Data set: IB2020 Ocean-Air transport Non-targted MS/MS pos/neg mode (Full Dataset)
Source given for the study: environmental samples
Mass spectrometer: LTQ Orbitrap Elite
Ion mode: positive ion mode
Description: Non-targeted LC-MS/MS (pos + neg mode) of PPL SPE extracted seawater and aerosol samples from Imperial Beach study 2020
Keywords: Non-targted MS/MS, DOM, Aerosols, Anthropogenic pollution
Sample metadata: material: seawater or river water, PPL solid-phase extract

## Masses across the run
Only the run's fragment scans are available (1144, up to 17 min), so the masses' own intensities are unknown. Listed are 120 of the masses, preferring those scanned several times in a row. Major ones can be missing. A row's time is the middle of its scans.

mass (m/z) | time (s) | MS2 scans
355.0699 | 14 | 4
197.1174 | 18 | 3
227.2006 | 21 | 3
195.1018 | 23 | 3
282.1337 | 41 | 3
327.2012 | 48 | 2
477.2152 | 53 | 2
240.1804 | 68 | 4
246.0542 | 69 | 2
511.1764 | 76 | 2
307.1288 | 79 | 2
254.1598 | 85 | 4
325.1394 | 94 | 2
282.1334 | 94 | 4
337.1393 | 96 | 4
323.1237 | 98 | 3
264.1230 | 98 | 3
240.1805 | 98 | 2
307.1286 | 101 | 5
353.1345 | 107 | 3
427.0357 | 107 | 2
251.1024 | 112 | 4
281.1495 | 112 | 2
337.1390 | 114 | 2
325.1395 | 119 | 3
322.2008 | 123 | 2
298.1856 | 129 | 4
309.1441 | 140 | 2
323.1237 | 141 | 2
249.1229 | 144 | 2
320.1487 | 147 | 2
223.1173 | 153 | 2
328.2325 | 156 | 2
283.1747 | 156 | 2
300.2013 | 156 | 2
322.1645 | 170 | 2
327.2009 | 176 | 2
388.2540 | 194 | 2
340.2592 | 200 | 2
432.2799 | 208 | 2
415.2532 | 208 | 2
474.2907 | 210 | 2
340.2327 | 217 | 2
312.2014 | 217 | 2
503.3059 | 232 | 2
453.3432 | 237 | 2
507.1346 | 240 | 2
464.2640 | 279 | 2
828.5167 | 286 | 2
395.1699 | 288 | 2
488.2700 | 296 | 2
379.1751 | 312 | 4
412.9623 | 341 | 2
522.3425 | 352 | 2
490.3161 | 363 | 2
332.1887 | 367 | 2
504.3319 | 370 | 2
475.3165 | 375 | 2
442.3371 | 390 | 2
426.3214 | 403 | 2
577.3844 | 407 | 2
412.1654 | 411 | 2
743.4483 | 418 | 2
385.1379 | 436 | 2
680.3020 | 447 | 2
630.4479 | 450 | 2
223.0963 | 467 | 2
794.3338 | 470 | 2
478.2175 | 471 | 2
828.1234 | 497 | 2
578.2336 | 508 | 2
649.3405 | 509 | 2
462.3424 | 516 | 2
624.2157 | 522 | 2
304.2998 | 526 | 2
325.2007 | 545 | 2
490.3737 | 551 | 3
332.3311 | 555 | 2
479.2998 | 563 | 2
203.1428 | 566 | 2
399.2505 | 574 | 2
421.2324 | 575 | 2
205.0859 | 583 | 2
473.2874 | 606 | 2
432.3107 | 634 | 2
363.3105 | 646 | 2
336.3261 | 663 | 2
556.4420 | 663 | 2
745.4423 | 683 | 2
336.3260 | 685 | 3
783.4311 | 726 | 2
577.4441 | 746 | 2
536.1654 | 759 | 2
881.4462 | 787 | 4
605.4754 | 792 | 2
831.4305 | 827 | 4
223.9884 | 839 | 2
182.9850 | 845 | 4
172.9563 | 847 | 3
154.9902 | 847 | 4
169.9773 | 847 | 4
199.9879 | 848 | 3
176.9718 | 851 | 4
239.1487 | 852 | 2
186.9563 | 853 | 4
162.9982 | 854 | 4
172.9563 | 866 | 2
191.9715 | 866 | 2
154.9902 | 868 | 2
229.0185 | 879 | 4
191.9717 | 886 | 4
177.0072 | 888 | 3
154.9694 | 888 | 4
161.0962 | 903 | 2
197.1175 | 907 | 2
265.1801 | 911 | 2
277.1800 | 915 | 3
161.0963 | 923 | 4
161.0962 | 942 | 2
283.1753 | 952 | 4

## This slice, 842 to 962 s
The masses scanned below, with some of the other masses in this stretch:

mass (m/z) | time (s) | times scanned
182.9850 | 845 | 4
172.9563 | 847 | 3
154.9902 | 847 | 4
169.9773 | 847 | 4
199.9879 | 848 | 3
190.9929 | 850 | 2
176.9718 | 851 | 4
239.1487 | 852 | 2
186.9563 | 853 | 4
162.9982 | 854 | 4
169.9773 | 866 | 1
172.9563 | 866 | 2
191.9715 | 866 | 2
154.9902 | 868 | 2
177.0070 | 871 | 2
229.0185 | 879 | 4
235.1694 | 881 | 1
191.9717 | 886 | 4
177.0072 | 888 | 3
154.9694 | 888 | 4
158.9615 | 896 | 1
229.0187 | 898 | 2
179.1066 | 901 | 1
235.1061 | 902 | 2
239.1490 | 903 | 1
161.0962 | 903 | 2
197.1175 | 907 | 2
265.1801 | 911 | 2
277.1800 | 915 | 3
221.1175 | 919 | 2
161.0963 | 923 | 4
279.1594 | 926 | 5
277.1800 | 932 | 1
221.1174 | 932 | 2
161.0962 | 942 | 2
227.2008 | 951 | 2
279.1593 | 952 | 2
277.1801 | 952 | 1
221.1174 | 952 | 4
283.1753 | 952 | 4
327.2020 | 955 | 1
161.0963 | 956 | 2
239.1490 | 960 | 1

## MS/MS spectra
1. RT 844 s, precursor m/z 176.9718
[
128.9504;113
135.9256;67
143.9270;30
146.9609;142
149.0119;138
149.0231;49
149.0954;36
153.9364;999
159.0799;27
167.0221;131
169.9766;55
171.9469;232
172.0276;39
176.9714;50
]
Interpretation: Reads as inorganic or metal-containing ion. Confidence 0.80.

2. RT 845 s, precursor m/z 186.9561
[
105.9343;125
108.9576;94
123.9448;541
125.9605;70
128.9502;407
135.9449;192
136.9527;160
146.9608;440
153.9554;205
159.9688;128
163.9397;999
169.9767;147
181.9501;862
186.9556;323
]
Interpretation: Reads as inorganic or metal-containing ion. Confidence 0.80.

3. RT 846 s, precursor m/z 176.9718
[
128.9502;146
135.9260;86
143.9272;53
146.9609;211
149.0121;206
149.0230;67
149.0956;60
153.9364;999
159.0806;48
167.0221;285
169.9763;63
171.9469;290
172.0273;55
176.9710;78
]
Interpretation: Reads as inorganic or metal-containing ion. Confidence 0.80.

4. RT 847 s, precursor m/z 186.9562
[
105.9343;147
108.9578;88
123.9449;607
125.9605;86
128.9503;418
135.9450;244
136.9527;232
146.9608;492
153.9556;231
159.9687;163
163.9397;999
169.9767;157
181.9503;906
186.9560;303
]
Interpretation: Reads as inorganic or metal-containing ion. Confidence 0.80.

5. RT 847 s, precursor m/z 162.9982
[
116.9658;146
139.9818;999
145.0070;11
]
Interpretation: Reads as inorganic or metal-containing ion. Confidence 0.80.

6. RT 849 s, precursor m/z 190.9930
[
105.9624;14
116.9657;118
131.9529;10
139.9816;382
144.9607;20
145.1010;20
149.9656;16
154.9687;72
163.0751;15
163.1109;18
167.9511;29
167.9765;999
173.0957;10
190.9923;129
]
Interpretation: Reads as inorganic or metal-containing ion. Confidence 0.80.

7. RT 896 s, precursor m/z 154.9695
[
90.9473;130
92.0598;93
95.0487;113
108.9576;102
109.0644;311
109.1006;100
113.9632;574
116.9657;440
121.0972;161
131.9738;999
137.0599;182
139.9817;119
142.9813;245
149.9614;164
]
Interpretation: Reads as inorganic or metal-containing ion. Confidence 0.80.

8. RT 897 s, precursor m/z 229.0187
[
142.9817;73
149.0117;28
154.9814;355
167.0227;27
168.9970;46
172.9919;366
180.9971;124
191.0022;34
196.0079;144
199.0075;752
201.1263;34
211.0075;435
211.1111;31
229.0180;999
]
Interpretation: Losses from the precursor: H2O to 211.0075, CH2O to 199.0075.

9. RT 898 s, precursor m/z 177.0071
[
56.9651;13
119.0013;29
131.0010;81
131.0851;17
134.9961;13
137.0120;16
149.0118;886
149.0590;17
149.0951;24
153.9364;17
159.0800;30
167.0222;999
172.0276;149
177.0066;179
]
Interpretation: Reads as metal adduct ion. Confidence 0.89.

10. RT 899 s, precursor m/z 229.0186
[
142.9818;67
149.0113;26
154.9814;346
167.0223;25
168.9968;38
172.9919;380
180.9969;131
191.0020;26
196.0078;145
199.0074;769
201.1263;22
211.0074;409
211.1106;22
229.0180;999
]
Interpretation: Losses from the precursor: H2O to 211.0074, CH2O to 199.0074.

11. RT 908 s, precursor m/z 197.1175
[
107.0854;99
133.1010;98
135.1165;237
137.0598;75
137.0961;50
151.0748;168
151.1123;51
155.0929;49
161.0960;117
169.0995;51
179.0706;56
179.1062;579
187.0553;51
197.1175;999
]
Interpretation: Likely Loliolide, CC1(C)CC(O)CC2(C)OC(=O)C=C12 or a close isomer (C11H16O3, [M+H]+). Confidence 0.82.
Candidates for C11H16O3 [M+H]+, with the chance of each:
Loliolide, CC1(C)CC(O)CC2(C)OC(=O)C=C12, p=0.43
something else, p=0.57

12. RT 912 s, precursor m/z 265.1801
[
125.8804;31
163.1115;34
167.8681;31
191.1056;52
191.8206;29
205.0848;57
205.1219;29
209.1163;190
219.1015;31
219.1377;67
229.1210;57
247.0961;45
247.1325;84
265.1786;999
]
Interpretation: The ion is C16H25O3+. This scan alone may not settle the call.

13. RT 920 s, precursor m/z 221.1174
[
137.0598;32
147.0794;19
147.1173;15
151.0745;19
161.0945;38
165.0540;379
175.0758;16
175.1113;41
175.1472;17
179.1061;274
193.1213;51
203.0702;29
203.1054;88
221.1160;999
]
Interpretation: C13H17O3+; most likely C13H16O3 as [M+H]+. No structure assigned. Confidence 0.80.

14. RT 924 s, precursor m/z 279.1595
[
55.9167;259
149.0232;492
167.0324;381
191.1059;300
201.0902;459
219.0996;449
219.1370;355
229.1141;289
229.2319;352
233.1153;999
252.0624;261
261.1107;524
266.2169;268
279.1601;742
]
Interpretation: The ion is C16H23O4+. This scan alone may not settle the call. Confidence 0.97.

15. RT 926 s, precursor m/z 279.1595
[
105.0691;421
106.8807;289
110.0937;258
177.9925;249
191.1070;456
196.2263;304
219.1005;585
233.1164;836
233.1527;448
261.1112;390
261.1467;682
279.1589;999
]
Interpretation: C16H23O4+; most likely C16H22O4 as [M+H]+. No structure assigned. Confidence 0.70.

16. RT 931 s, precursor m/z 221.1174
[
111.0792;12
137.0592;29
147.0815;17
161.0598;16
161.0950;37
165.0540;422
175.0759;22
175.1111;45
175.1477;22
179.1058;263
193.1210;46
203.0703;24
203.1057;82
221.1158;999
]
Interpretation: C13H17O3+; most likely C13H16O3 as [M+H]+. No structure assigned. Confidence 0.80.

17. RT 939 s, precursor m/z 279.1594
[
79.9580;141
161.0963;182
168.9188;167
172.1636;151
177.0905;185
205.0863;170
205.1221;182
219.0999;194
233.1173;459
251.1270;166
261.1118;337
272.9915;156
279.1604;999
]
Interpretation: Ion formula probably C16H23O4+.

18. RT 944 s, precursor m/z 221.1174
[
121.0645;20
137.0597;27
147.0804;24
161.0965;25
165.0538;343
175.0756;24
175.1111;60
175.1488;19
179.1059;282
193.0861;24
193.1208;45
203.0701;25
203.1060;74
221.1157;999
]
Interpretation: C13H17O3+; most likely C13H16O3 as [M+H]+. No structure assigned. Confidence 0.80.

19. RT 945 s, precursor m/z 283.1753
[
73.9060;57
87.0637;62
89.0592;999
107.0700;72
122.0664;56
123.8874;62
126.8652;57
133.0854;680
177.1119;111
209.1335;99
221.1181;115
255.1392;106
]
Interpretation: Formula candidates: C12H27O7+ 0.75. Top candidate: [M+H]+ of C12H26O7. Small ions: 133.0854 C6H13O3+, 107.0700 C4H11O3+, 89.0592 C4H9O2+. Often a marker: 133.0854 (polyethylene glycol unit), 89.0592 (polyethylene glycol unit); isomers are possible.

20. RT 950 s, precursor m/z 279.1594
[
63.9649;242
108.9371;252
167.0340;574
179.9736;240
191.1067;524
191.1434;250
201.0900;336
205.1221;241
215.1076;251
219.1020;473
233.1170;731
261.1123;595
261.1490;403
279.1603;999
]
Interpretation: The ion is C16H23O4+. This scan alone may not settle the call.

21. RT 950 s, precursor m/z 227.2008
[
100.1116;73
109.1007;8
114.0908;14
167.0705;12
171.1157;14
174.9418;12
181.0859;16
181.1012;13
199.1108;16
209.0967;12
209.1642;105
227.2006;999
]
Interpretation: Small ions: 109.1007 C8H13+.

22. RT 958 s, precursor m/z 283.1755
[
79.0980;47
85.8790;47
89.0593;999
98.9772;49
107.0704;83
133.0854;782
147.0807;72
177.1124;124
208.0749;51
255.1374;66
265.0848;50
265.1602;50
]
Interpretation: Likely Hexaethylene glycol, OCCOCCOCCOCCOCCOCCO or a close isomer (C12H26O7, [M+H]+). Confidence 0.79.
Candidates for C12H26O7 [M+H]+, with the chance of each:
Hexaethylene glycol, OCCOCCOCCOCCOCCOCCO, p=0.40
something else, p=0.60

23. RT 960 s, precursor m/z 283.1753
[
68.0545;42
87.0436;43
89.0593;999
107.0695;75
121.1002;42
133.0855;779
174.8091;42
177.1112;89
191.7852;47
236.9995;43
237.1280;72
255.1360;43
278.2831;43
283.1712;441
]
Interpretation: Likely Hexaethylene glycol, OCCOCCOCCOCCOCCOCCO or a close isomer (C12H26O7, [M+H]+). Confidence 0.80.
Candidates for C12H26O7 [M+H]+, with the chance of each:
Hexaethylene glycol, OCCOCCOCCOCCOCCOCCO, p=0.41
something else, p=0.59

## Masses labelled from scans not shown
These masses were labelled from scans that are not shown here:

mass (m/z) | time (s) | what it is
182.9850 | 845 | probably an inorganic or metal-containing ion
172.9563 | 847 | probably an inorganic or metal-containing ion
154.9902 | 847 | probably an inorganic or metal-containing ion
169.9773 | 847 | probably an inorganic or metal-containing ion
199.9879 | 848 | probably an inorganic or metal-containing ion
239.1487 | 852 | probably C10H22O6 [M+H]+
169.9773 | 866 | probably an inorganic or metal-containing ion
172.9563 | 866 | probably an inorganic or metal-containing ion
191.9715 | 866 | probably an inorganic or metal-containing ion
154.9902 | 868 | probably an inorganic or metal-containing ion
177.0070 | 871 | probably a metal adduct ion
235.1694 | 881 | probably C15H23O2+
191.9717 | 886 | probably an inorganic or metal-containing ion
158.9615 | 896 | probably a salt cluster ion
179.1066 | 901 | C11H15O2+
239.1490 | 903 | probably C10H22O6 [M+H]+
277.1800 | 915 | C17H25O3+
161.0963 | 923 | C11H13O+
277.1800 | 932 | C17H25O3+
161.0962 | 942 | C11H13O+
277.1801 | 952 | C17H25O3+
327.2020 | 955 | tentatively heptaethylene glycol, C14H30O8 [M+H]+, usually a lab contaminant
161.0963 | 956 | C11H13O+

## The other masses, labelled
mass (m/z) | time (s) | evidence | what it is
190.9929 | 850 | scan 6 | probably an inorganic or metal-containing ion
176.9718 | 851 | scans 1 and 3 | probably an inorganic or metal-containing ion
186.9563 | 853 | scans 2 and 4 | probably an inorganic or metal-containing ion
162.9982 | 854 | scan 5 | probably an inorganic or metal-containing ion
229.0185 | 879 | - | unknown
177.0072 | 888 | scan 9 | probably a metal adduct ion
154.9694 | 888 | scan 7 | probably an inorganic or metal-containing ion
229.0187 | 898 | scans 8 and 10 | unknown
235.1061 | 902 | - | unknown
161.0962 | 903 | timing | probably [M+H-2H2O]+ of the molecule that gives 197.1175 (likely Loliolide or an isomer)
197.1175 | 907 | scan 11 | likely Loliolide or an isomer, C11H16O3 [M+H]+
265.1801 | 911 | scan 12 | probably C16H25O3+
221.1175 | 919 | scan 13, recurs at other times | probably C13H16O3 [M+H]+ (perhaps background, or a peak's tail)
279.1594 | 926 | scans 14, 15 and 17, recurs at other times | probably C16H22O4 [M+H]+ (perhaps background, or a peak's tail)
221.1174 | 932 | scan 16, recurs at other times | probably C13H16O3 [M+H]+ (perhaps background, or a peak's tail)
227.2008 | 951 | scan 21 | unknown
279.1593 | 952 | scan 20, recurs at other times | probably C16H23O4+ (perhaps background, or a peak's tail)
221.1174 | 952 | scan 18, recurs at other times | probably C13H16O3 [M+H]+ (perhaps background, or a peak's tail)
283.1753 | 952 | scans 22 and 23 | likely Hexaethylene glycol or an isomer, C12H26O7 [M+H]+, usually a lab contaminant
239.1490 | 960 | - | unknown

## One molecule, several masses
- At 907 s, 2 masses probably come from one molecule, likely Loliolide or an isomer (C11H16O3): 197.1175 [M+H]+ and 161.0962 [M+H-2H2O]+.